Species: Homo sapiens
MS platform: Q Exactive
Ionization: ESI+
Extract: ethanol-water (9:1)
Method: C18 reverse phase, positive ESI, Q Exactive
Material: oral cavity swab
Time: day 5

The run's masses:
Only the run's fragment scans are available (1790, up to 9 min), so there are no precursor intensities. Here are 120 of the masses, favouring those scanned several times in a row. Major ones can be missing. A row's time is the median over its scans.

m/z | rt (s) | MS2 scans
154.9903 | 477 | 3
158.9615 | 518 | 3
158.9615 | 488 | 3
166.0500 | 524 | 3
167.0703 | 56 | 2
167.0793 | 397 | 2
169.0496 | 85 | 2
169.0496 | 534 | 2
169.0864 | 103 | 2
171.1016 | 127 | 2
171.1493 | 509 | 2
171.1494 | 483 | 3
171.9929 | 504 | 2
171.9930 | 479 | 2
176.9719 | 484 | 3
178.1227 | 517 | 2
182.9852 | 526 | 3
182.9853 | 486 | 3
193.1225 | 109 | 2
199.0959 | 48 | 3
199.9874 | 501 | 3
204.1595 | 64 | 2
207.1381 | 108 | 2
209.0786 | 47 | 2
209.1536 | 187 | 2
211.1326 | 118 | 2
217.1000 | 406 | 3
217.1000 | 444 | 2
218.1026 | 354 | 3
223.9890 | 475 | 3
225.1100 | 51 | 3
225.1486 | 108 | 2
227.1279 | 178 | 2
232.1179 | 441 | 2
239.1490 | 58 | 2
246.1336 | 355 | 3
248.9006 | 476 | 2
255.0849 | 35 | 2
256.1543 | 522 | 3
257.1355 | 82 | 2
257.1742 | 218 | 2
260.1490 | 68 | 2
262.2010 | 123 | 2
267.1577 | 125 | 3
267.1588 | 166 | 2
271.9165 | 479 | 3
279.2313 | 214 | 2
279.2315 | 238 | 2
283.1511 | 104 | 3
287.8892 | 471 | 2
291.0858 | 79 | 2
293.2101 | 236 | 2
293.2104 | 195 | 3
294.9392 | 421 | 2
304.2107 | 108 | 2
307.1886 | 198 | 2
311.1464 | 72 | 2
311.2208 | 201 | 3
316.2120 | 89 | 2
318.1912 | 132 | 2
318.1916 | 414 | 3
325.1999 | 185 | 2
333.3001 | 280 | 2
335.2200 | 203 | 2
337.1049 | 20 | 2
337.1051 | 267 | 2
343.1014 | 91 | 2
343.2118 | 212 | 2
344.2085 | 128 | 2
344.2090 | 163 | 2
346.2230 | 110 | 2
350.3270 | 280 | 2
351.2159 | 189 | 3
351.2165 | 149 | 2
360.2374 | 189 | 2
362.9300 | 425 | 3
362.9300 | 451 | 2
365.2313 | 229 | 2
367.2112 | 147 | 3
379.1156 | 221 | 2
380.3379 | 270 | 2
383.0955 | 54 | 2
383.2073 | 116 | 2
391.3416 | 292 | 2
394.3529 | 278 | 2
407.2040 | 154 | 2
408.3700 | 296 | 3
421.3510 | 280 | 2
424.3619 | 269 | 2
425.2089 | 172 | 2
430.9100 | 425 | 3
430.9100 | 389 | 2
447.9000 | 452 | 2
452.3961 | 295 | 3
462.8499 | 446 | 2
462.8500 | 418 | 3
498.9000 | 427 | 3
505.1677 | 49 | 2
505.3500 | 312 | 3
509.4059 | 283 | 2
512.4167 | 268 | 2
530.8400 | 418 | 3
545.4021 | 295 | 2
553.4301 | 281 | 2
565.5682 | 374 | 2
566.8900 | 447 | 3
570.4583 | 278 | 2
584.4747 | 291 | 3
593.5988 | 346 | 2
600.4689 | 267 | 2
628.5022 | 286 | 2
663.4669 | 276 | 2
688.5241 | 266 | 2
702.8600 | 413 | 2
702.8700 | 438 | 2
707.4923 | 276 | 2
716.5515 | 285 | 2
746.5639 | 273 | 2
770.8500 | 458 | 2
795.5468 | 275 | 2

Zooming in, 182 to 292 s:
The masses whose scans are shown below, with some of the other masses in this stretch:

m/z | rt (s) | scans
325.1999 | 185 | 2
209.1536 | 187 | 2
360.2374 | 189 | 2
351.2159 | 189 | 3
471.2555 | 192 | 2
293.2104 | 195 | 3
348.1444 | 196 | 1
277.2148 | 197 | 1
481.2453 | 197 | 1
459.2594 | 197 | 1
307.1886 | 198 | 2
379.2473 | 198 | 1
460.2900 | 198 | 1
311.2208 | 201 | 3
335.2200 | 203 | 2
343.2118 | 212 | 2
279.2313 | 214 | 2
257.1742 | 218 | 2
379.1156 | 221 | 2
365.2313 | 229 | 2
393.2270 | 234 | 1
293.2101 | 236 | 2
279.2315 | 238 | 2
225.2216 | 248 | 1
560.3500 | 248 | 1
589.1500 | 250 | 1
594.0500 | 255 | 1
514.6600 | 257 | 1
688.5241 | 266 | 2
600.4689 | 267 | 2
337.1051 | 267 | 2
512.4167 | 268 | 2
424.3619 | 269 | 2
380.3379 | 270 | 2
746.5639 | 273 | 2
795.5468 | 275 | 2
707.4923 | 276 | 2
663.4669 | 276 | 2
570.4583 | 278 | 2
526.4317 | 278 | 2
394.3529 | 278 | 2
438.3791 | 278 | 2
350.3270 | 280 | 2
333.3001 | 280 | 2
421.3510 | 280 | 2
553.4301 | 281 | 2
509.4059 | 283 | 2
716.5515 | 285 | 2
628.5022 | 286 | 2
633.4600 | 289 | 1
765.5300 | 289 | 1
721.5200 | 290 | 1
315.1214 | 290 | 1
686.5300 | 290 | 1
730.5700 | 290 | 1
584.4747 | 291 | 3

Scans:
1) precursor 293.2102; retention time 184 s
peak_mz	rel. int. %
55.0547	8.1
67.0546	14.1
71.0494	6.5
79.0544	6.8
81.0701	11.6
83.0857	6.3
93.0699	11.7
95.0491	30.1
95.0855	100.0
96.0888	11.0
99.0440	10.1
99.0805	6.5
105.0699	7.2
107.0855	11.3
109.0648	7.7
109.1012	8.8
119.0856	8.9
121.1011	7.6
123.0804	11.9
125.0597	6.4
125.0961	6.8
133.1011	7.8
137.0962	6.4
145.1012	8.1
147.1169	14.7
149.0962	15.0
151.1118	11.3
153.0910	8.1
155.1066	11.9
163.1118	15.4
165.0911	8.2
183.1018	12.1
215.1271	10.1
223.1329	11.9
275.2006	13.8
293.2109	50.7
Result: Ion formula C18H29O3+; adduct and structure open. Likely class: Fatty Acyls. This scan alone may not settle the call.
Annotated peaks: 293.2109: precursor | 275.2006: C18H27O2+ (loss of H2O) | 223.1329: C13H19O3+ (loss of C5H10) | 183.1018: C10H15O3+ | 165.0911: C10H13O2+ | 163.1118: C11H15O+ | 155.1066: C9H15O2+ | 153.0910: C9H13O2+ | 151.1118: C10H15O+ | 149.0962: C10H13O+ | 147.1169: C11H15+ | 145.1012: C11H13+ | 137.0962: C9H13O+ | 133.1011: C10H13+ | 125.0961: C8H13O+ | 125.0597: C7H9O2+ | 121.1011: C9H13+ | 119.0856: C9H11+ | 109.1012: C8H13+ | 109.0648: C7H9O+ | 107.0855: C8H11+ | 105.0699: C8H9+ | 99.0805: C6H11O+ | 99.0440: C5H7O2+ | 95.0855: C7H11+ | 95.0491: C6H7O+ | 93.0699: C7H9+ | 83.0857: C6H11+ | 81.0701: C6H9+ | 79.0544: C6H7+ | 71.0494: C4H7O+ | 67.0546: C5H7+ | 55.0547: C4H7+

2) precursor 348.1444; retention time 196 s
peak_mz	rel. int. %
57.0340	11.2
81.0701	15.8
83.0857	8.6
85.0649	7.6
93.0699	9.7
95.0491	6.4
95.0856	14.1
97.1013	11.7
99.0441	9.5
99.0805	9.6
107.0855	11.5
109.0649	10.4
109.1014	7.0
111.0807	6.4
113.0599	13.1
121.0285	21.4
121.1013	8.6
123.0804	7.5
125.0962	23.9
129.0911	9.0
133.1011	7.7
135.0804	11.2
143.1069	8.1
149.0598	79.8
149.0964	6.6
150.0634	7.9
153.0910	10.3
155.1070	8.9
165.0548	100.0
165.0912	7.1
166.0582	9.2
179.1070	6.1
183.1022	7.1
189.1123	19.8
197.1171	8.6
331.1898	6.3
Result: Likely formula C18H18O6 ([M+NH4]+, ion C18H22NO6+). Likely class: Benzene and substituted derivatives.
Annotated peaks: 197.1171: C11H17O3+ | 189.1123: C9H17O4+ | 183.1022: C10H15O3+ | 179.1070: C11H15O2+ | 165.0912: C10H13O2+ | 165.0548: C9H9O3+ | 155.1070: C9H15O2+ | 153.0910: C9H13O2+ | 149.0964: C10H13O+ | 149.0598: C9H9O2+ | 143.1069: C8H15O2+ | 135.0804: C9H11O+ | 133.1011: C10H13+ | 129.0911: C7H13O2+ | 125.0962: C8H13O+ | 121.1013: C9H13+ | 121.0285: C7H5O2+ | 113.0599: C6H9O2+ | 111.0807: C7H11O+ | 109.1014: C8H13+ | 109.0649: C7H9O+ | 107.0855: C8H11+ | 99.0805: C6H11O+ | 99.0441: C5H7O2+ | 97.1013: C7H13+ | 95.0856: C7H11+ | 95.0491: C6H7O+ | 93.0699: C7H9+ | 85.0649: C5H9O+ | 83.0857: C6H11+ | 81.0701: C6H9+ | 57.0340: C3H5O+

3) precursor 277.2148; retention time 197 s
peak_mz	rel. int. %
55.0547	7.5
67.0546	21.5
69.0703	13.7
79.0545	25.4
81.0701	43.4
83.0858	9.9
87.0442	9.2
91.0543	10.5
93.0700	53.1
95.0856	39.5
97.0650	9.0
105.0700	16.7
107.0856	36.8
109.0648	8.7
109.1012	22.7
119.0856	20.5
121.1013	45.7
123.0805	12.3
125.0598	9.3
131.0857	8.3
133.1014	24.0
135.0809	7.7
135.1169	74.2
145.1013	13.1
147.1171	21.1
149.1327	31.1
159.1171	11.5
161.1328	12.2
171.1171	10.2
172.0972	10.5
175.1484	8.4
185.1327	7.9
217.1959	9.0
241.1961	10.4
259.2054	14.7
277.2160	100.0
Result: Ion formula C18H29O2+; adduct and structure open. Likely class: Fatty Acyls.
Annotated peaks: 277.2160: precursor | 259.2054: C18H27O+ (loss of H2O) | 241.1961: C18H25+ (loss of 2 H2O) | 217.1959: C16H25+ (loss of C2H4O2) | 175.1484: C13H19+ | 161.1328: C12H17+ | 159.1171: C12H15+ | 149.1327: C11H17+ | 147.1171: C11H15+ | 145.1013: C11H13+ | 135.1169: C10H15+ | 135.0809: C9H11O+ | 133.1014: C10H13+ | 131.0857: C10H11+ | 125.0598: C7H9O2+ | 121.1013: C9H13+ | 119.0856: C9H11+ | 109.1012: C8H13+ | 109.0648: C7H9O+ | 107.0856: C8H11+ | 105.0700: C8H9+ | 97.0650: C6H9O+ | 95.0856: C7H11+ | 93.0700: C7H9+ | 91.0543: C7H7+ | 87.0442: C4H7O2+ | 83.0858: C6H11+ | 81.0701: C6H9+ | 79.0545: C6H7+ | 69.0703: C5H9+ | 67.0546: C5H7+ | 55.0547: C4H7+

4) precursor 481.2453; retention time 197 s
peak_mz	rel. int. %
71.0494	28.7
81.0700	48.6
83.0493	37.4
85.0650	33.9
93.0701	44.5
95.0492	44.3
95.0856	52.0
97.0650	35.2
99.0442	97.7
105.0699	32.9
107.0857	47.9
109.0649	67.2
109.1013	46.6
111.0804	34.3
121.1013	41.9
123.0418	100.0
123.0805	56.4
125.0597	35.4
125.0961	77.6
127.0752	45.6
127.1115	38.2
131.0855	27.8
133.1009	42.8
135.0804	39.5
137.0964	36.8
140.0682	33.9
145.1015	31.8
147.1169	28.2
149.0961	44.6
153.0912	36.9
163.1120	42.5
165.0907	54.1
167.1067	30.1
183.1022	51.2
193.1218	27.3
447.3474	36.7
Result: By mass alone: 163.1120 C11H15O+, 147.1169 C11H15+, 145.1015 C11H13+, 137.0964 C9H13O+, 133.1009 C10H13+, 131.0855 C10H11+, 121.1013 C9H13+, 109.1013 C8H13+, 107.0857 C8H11+, 105.0699 C8H9+, 97.0650 C6H9O+, 95.0856 C7H11+, 93.0701 C7H9+, 85.0650 C5H9O+, 83.0493 C5H7O+, 81.0700 C6H9+, 71.0494 C4H7O+.

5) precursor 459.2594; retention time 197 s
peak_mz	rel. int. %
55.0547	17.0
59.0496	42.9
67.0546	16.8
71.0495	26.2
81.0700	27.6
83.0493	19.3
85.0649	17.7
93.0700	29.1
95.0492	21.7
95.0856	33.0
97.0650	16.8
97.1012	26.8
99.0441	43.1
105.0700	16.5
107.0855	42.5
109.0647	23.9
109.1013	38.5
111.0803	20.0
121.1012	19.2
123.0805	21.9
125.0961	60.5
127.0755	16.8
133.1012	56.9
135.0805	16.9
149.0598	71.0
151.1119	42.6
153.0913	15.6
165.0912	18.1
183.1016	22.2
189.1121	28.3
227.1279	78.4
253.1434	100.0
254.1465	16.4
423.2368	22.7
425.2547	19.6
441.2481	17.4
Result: Ion formula C23H39O9+; adduct and structure open. Another ion of the same compound would help confirm this.
Annotated peaks: 441.2481: C23H37O8+ (loss of H2O) | 423.2368: C23H35O7+ (loss of 2 H2O) | 253.1434: C14H21O4+ | 227.1279: C12H19O4+ | 189.1121: C9H17O4+ | 183.1016: C10H15O3+ | 165.0912: C10H13O2+ | 153.0913: C9H13O2+ | 151.1119: C10H15O+ | 149.0598: C9H9O2+ | 135.0805: C9H11O+ | 133.1012: C10H13+ | 127.0755: C7H11O2+ | 125.0961: C8H13O+ | 121.1012: C9H13+ | 111.0803: C7H11O+ | 109.1013: C8H13+ | 109.0647: C7H9O+ | 107.0855: C8H11+ | 105.0700: C8H9+ | 99.0441: C5H7O2+ | 97.1012: C7H13+ | 97.0650: C6H9O+ | 95.0856: C7H11+ | 95.0492: C6H7O+ | 93.0700: C7H9+ | 85.0649: C5H9O+ | 83.0493: C5H7O+ | 81.0700: C6H9+ | 71.0495: C4H7O+ | 67.0546: C5H7+ | 59.0496: C3H7O+ | 55.0547: C4H7+

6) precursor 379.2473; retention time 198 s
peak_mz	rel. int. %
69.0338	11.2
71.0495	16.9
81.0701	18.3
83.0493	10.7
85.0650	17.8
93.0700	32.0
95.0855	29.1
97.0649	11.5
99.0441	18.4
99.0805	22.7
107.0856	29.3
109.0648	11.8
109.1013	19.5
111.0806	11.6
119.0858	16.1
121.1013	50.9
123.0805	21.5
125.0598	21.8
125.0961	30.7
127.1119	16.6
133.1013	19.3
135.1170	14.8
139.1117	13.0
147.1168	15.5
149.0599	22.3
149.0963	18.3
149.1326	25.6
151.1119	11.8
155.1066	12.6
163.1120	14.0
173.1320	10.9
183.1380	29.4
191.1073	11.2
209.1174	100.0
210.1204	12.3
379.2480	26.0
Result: Ion formula C22H35O5+; adduct and structure open.
Annotated peaks: 379.2480: precursor | 209.1174: C12H17O3+ | 191.1073: C12H15O2+ | 183.1380: C11H19O2+ | 173.1320: C13H17+ | 163.1120: C11H15O+ | 155.1066: C9H15O2+ | 151.1119: C10H15O+ | 149.1326: C11H17+ | 149.0963: C10H13O+ | 149.0599: C9H9O2+ | 147.1168: C11H15+ | 139.1117: C9H15O+ | 135.1170: C10H15+ | 133.1013: C10H13+ | 127.1119: C8H15O+ | 125.0961: C8H13O+ | 125.0598: C7H9O2+ | 121.1013: C9H13+ | 119.0858: C9H11+ | 111.0806: C7H11O+ | 109.1013: C8H13+ | 109.0648: C7H9O+ | 107.0856: C8H11+ | 99.0805: C6H11O+ | 99.0441: C5H7O2+ | 97.0649: C6H9O+ | 95.0855: C7H11+ | 93.0700: C7H9+ | 85.0650: C5H9O+ | 83.0493: C5H7O+ | 81.0701: C6H9+ | 71.0495: C4H7O+ | 69.0338: C4H5O+

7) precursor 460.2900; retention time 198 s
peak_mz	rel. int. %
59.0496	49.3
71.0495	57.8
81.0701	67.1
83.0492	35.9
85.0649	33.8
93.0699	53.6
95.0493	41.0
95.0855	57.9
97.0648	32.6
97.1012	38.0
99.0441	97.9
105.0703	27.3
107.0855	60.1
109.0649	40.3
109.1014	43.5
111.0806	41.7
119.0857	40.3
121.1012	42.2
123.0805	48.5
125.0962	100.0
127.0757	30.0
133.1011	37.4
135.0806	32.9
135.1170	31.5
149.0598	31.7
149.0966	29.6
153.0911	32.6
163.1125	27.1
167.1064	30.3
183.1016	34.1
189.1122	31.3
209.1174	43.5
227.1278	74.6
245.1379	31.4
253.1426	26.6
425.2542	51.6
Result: Likely formula C23H38O8 ([M+NH4]+, ion C23H42NO8+).
Annotated peaks: 425.2542: C23H37O7+ (loss of H2O + NH3) | 253.1426: C14H21O4+ | 245.1379: C12H21O5+ | 227.1278: C12H19O4+ | 209.1174: C12H17O3+ | 189.1122: C9H17O4+ | 183.1016: C10H15O3+ | 167.1064: C10H15O2+ | 163.1125: C11H15O+ | 153.0911: C9H13O2+ | 149.0966: C10H13O+ | 149.0598: C9H9O2+ | 135.1170: C10H15+ | 135.0806: C9H11O+ | 133.1011: C10H13+ | 127.0757: C7H11O2+ | 125.0962: C8H13O+ | 121.1012: C9H13+ | 119.0857: C9H11+ | 111.0806: C7H11O+ | 109.1014: C8H13+ | 109.0649: C7H9O+ | 107.0855: C8H11+ | 105.0703: C8H9+ | 99.0441: C5H7O2+ | 97.1012: C7H13+ | 97.0648: C6H9O+ | 95.0855: C7H11+ | 95.0493: C6H7O+ | 93.0699: C7H9+ | 85.0649: C5H9O+ | 83.0492: C5H7O+ | 81.0701: C6H9+ | 71.0495: C4H7O+ | 59.0496: C3H7O+

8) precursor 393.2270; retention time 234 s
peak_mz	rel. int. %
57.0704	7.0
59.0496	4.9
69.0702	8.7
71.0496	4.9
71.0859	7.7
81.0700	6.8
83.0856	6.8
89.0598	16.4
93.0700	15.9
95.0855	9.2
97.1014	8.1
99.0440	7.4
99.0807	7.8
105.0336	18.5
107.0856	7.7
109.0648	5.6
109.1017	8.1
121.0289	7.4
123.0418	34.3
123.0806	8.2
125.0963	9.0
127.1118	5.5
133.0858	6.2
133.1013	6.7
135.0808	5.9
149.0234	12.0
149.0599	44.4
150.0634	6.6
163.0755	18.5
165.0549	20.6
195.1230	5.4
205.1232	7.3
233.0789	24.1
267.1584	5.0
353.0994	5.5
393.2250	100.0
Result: Ion formula probably C22H33O6+.
Annotated peaks: 393.2250: precursor | 267.1584: C15H23O4+ | 205.1232: C13H17O2+ | 195.1230: C8H19O5+ | 165.0549: C9H9O3+ | 163.0755: C10H11O2+ | 149.0599: C9H9O2+ | 149.0234: C8H5O3+ | 135.0808: C9H11O+ | 133.1013: C10H13+ | 127.1118: C8H15O+ | 125.0963: C8H13O+ | 121.0289: C7H5O2+ | 109.1017: C8H13+ | 109.0648: C7H9O+ | 107.0856: C8H11+ | 105.0336: C7H5O+ | 99.0807: C6H11O+ | 99.0440: C5H7O2+ | 97.1014: C7H13+ | 95.0855: C7H11+ | 93.0700: C7H9+ | 83.0856: C6H11+ | 81.0700: C6H9+ | 71.0859: C5H11+ | 71.0496: C4H7O+ | 69.0702: C5H9+ | 59.0496: C3H7O+ | 57.0704: C4H9+

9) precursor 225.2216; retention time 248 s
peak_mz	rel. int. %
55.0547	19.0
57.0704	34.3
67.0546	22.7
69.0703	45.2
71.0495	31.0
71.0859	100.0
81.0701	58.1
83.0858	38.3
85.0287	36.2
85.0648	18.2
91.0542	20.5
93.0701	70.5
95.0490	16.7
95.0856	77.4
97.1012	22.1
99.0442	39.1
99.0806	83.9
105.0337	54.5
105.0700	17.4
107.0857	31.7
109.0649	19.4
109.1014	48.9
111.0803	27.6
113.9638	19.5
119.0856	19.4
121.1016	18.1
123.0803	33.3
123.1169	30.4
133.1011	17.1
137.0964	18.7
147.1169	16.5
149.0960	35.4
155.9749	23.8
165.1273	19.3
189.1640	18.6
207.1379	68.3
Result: Likely formula C15H28O ([M+H]+, ion C15H29O+).
Annotated peaks: 123.1169: C9H15+ | 121.1016: C9H13+ | 111.0803: C7H11O+ | 109.1014: C8H13+ | 107.0857: C8H11+ | 99.0806: C6H11O+ | 97.1012: C7H13+ | 95.0856: C7H11+ | 93.0701: C7H9+ | 85.0648: C5H9O+ | 83.0858: C6H11+ | 81.0701: C6H9+ | 71.0859: C5H11+ | 71.0495: C4H7O+ | 69.0703: C5H9+ | 67.0546: C5H7+ | 57.0704: C4H9+ | 55.0547: C4H7+

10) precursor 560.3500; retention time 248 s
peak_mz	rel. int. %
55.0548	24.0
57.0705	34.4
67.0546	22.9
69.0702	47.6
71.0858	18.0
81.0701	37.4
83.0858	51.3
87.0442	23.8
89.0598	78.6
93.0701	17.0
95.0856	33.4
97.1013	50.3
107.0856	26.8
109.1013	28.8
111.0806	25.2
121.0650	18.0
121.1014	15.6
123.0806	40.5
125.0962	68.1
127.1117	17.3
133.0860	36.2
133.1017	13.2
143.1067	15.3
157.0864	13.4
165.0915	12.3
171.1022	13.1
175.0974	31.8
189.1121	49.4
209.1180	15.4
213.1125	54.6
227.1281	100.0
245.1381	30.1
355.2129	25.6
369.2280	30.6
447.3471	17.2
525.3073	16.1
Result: By mass alone: 171.1022 C9H15O3+, 157.0864 C8H13O3+, 133.1017 C10H13+, 125.0962 C8H13O+, 121.1014 C9H13+, 121.0650 C8H9O+, 111.0806 C7H11O+, 109.1013 C8H13+, 107.0856 C8H11+, 97.1013 C7H13+, 95.0856 C7H11+, 93.0701 C7H9+, 89.0598 C4H9O2+, 87.0442 C4H7O2+, 83.0858 C6H11+, 81.0701 C6H9+, 71.0858 C5H11+, 69.0702 C5H9+, 67.0546 C5H7+, 57.0705 C4H9+, 55.0548 C4H7+. Possible markers: 89.0598 (polyethylene glycol unit).

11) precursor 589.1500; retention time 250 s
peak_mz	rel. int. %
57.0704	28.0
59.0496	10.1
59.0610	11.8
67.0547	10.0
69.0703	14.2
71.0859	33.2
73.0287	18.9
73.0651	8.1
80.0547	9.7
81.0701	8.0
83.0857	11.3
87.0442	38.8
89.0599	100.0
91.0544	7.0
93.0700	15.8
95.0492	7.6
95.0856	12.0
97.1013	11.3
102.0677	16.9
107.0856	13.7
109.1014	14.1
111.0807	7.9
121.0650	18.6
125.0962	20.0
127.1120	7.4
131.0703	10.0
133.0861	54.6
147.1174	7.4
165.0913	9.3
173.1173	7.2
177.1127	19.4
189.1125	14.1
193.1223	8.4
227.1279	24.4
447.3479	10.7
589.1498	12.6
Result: Ion formula probably C30H30KO10+. Another ion of the same compound would help confirm this.
Annotated peaks: 589.1498: precursor | 227.1279: C12H19O4+ | 193.1223: C12H17O2+ | 189.1125: C9H17O4+ | 177.1127: C8H17O4+ | 173.1173: C9H17O3+ | 165.0913: C10H13O2+ | 147.1174: C11H15+ | 133.0861: C6H13O3+ | 131.0703: C6H11O3+ | 127.1120: C8H15O+ | 125.0962: C8H13O+ | 121.0650: C8H9O+ | 111.0807: C7H11O+ | 109.1014: C8H13+ | 107.0856: C8H11+ | 97.1013: C7H13+ | 95.0856: C7H11+ | 95.0492: C6H7O+ | 93.0700: C7H9+ | 91.0544: C7H7+ | 89.0599: C4H9O2+ | 87.0442: C4H7O2+ | 83.0857: C6H11+ | 81.0701: C6H9+ | 73.0651: C4H9O+ | 73.0287: C3H5O2+ | 71.0859: C5H11+ | 69.0703: C5H9+ | 67.0547: C5H7+ | 59.0496: C3H7O+ | 57.0704: C4H9+

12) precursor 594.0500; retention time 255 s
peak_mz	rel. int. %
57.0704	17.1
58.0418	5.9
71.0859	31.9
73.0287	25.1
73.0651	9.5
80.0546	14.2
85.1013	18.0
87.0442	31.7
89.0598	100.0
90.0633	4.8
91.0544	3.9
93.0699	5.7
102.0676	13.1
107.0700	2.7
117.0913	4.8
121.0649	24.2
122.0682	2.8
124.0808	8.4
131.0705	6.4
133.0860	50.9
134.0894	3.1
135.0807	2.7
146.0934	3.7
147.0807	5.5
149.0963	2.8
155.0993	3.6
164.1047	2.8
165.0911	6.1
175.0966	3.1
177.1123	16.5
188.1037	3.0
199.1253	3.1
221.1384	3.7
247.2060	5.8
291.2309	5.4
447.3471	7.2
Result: By mass alone: 131.0705 C6H11O3+, 93.0699 C7H9+, 89.0598 C4H9O2+, 87.0442 C4H7O2+, 85.1013 C6H13+, 73.0651 C4H9O+, 73.0287 C3H5O2+, 71.0859 C5H11+, 57.0704 C4H9+. Possible markers: 89.0598 (polyethylene glycol unit).

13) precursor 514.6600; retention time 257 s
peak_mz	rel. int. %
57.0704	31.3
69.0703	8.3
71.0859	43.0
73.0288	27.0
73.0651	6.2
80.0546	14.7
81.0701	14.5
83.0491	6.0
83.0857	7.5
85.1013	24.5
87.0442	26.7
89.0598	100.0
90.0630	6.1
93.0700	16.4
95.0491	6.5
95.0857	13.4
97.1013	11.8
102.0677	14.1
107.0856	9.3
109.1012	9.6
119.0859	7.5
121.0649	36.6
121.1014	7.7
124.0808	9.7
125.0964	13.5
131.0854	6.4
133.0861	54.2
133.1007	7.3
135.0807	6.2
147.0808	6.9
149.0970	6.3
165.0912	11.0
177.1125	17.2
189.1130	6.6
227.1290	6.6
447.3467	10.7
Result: By mass alone: 149.0970 C10H13O+, 135.0807 C9H11O+, 133.1007 C10H13+, 133.0861 C6H13O3+, 131.0854 C10H11+, 125.0964 C8H13O+, 121.1014 C9H13+, 121.0649 C8H9O+, 119.0859 C9H11+, 109.1012 C8H13+, 107.0856 C8H11+, 97.1013 C7H13+, 95.0857 C7H11+, 93.0700 C7H9+, 89.0598 C4H9O2+, 87.0442 C4H7O2+, 85.1013 C6H13+, 83.0857 C6H11+, 81.0701 C6H9+, 73.0651 C4H9O+, 73.0288 C3H5O2+, 71.0859 C5H11+, 69.0703 C5H9+, 57.0704 C4H9+. Possible markers: 133.0861 (polyethylene glycol unit), 89.0598 (polyethylene glycol unit).

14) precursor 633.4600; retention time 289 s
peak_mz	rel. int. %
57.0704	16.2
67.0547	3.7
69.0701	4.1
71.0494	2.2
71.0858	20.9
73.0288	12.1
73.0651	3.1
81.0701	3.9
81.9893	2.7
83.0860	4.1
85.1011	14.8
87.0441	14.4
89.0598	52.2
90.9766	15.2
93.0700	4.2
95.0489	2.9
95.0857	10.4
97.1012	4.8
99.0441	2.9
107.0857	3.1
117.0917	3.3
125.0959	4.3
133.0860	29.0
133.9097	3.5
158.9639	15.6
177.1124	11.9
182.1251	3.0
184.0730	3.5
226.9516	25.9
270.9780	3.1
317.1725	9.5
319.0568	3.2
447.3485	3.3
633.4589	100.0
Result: By mass alone: 117.0917 C6H13O2+, 107.0857 C8H11+, 97.1012 C7H13+, 95.0857 C7H11+, 93.0700 C7H9+, 89.0598 C4H9O2+, 87.0441 C4H7O2+, 85.1011 C6H13+, 83.0860 C6H11+, 81.0701 C6H9+, 73.0651 C4H9O+, 73.0288 C3H5O2+, 71.0858 C5H11+, 69.0701 C5H9+, 67.0547 C5H7+, 57.0704 C4H9+. Possible markers: 89.0598 (polyethylene glycol unit).

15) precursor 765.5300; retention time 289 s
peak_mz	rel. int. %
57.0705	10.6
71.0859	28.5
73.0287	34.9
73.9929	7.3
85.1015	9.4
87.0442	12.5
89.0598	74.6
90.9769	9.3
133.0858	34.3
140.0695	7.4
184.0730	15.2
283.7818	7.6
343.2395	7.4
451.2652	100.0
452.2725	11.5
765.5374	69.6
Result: Ion formula probably C38H78NaO13+. Another ion of the same compound would help confirm this.
Annotated peaks: 765.5374: precursor | 133.0858: C6H13O3+ | 89.0598: C4H9O2+ | 87.0442: C4H7O2+ | 85.1015: C6H13+ | 73.0287: C3H5O2+ | 71.0859: C5H11+ | 57.0705: C4H9+

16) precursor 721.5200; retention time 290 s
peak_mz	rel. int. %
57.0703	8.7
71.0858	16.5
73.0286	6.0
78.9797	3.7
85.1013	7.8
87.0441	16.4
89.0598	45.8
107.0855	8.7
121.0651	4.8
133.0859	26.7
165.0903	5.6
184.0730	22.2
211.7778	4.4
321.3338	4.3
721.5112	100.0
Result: By mass alone: 121.0651 C8H9O+, 107.0855 C8H11+, 89.0598 C4H9O2+, 87.0441 C4H7O2+, 85.1013 C6H13+, 73.0286 C3H5O2+, 71.0858 C5H11+, 57.0703 C4H9+. Possible markers: 89.0598 (polyethylene glycol unit).

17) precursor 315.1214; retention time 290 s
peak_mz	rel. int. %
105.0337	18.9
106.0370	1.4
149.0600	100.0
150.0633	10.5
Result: Likely Diethylene glycol dibenzoate, O=C(OCCOCCOC(=O)c1ccccc1)c1ccccc1 (C18H18O5, [M+H]+).
Structure candidates for C18H18O5 [M+H]+, most likely first: Diethylene glycol dibenzoate, O=C(OCCOCCOC(=O)c1ccccc1)c1ccccc1: 0.84 | not listed: 0.16
Annotated peaks: 149.0600: C9H9O2+ (piece *CCOC(=O)c1ccccc1) | 105.0337: C7H5O+ benzoyl

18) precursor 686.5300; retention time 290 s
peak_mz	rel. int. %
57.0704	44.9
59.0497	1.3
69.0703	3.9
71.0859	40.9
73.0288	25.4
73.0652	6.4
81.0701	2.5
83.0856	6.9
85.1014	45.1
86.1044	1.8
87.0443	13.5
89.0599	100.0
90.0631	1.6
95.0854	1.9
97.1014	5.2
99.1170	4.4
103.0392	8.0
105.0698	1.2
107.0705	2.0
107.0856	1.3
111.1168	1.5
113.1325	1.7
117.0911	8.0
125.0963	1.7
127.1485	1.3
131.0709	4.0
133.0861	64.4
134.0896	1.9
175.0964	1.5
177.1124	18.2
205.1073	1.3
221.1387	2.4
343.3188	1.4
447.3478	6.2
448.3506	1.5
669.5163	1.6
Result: By mass alone: 133.0861 C6H13O3+, 103.0392 C4H7O3+, 97.1014 C7H13+, 89.0599 C4H9O2+, 87.0443 C4H7O2+, 85.1014 C6H13+, 83.0856 C6H11+, 73.0652 C4H9O+, 73.0288 C3H5O2+, 71.0859 C5H11+, 57.0704 C4H9+. Possible markers: 133.0861 (polyethylene glycol unit), 89.0599 (polyethylene glycol unit).

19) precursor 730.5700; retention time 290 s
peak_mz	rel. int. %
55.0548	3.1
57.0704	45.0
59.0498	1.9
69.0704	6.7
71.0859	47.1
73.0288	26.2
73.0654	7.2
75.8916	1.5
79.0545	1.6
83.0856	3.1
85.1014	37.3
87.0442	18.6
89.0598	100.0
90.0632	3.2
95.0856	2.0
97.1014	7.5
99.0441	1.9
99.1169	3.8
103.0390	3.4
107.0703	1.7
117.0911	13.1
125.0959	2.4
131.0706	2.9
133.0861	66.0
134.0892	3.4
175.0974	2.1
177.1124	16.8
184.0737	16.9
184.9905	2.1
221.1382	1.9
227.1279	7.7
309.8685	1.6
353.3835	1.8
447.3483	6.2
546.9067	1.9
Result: Tentatively CCCCCCCCCCCCCCCOCCOCCOCCOCCOCCOCCOCCOCCOCCOCCOCCO or a related isomer (C37H76O12, [M+NH4]+).
Annotated peaks: 227.1279: C12H19O4+ | 177.1124: C8H17O4+ | 133.0861: C6H13O3+ | 117.0911: C6H13O2+ | 97.1014: C7H13+ | 89.0598: C4H9O2+ | 87.0442: C4H7O2+ | 85.1014: C6H13+ | 73.0654: C4H9O+ | 73.0288: C3H5O2+ | 71.0859: C5H11+ | 69.0704: C5H9+ | 57.0704: C4H9+

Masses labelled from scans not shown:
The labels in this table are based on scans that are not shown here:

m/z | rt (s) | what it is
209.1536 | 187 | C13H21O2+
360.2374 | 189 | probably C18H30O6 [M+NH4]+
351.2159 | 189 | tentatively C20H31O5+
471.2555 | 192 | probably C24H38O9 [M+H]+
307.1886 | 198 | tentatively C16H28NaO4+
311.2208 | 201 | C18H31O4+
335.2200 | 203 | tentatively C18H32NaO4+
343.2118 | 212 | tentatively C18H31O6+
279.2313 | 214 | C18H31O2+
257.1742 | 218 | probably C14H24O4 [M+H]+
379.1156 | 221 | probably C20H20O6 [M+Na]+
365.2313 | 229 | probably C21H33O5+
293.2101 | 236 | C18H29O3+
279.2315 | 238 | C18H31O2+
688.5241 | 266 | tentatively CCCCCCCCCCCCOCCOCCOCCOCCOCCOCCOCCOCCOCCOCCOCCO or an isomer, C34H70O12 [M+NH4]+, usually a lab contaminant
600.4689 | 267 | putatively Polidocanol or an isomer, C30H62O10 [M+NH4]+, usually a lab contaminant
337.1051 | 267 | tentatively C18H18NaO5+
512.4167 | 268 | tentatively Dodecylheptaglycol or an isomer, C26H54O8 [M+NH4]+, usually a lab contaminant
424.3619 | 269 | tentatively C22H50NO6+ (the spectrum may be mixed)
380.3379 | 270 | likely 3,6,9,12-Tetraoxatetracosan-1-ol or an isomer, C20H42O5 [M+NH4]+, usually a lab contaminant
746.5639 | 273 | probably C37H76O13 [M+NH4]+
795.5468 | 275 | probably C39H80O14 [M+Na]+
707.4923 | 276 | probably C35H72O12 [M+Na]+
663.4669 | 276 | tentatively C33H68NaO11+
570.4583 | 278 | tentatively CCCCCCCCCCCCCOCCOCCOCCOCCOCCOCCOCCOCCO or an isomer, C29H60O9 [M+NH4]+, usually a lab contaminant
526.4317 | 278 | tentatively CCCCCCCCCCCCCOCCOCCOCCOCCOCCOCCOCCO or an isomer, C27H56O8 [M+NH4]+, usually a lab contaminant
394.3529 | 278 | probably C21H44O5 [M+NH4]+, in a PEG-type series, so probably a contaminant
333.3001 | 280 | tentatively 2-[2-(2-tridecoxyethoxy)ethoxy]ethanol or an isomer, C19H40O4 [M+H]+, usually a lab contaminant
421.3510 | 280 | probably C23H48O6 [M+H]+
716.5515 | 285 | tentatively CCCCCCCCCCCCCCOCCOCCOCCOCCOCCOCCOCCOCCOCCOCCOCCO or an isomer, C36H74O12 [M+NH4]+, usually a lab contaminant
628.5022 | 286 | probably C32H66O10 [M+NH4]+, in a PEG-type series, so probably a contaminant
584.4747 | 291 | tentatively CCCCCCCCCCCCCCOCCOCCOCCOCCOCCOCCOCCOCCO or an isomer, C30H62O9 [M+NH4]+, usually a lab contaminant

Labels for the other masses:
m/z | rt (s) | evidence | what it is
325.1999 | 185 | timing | probably [M+H-H2O]+ of the molecule that gives 360.2374 (C18H30O6)
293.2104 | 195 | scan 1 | probably C18H29O3+
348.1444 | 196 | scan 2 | probably C18H18O6 [M+NH4]+
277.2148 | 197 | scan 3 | C18H29O2+
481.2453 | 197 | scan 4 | unknown
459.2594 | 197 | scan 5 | probably C23H39O9+
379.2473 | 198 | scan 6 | C22H35O5+
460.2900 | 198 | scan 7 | probably C23H38O8 [M+NH4]+
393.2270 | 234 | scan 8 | tentatively C22H33O6+
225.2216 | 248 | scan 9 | probably C15H28O [M+H]+
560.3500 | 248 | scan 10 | unknown
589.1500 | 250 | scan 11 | tentatively C30H30KO10+
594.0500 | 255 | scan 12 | unknown
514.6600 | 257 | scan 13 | unknown
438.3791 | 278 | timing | probably [M+NH4]+ of the molecule that gives 421.3510 (C23H48O6)
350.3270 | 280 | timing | probably [M+NH4]+ of the molecule that gives 333.3001 (tentatively 2-[2-(2-tridecoxyethoxy)ethoxy]ethanol or an isomer), usually a lab contaminant
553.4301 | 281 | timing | probably [M+H]+ of the molecule that gives 570.4583 (tentatively CCCCCCCCCCCCCOCCOCCOCCOCCOCCOCCOCCOCCO or an isomer), usually a lab contaminant
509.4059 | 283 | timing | probably [M+H]+ of the molecule that gives 526.4317 (tentatively CCCCCCCCCCCCCOCCOCCOCCOCCOCCOCCOCCO or an isomer), usually a lab contaminant
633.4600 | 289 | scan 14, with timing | probably [M+Na]+ of the molecule that gives 628.5022 (C32H66O10), in a PEG-type series, so probably a contaminant
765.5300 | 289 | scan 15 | tentatively C38H78NaO13+
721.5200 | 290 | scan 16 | unknown
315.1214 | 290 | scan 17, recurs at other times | likely Diethylene glycol dibenzoate, C18H18O5 [M+H]+, usually a lab contaminant (perhaps background, or a peak's tail)
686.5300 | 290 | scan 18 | unknown
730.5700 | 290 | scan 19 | tentatively CCCCCCCCCCCCCCCOCCOCCOCCOCCOCCOCCOCCOCCOCCOCCOCCO or an isomer, C37H76O12 [M+NH4]+, usually a lab contaminant

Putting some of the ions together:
- At 189 s, 2 masses probably come from one molecule, C18H30O6: 360.2374 [M+NH4]+ and 325.1999 [M+H-H2O]+.
- At 278 s, 2 masses probably come from one molecule, tentatively CCCCCCCCCCCCCOCCOCCOCCOCCOCCOCCOCCOCCO or an isomer (C29H60O9), usually a lab contaminant: 570.4583 [M+NH4]+ and 553.4301 [M+H]+.
- At 278 s, 2 masses probably come from one molecule, tentatively CCCCCCCCCCCCCOCCOCCOCCOCCOCCOCCOCCO or an isomer (C27H56O8), usually a lab contaminant: 526.4317 [M+NH4]+ and 509.4059 [M+H]+.
- At 280 s, 2 masses probably come from one molecule, tentatively 2-[2-(2-tridecoxyethoxy)ethoxy]ethanol or an isomer (C19H40O4), usually a lab contaminant: 333.3001 [M+H]+ and 350.3270 [M+NH4]+.
- At 280 s, 2 masses probably come from one molecule, C23H48O6: 421.3510 [M+H]+ and 438.3791 [M+NH4]+.
- At 286 s, 2 masses probably come from one molecule, C32H66O10, in a PEG-type series, so probably a contaminant: 628.5022 [M+NH4]+ and 633.4600 [M+Na]+.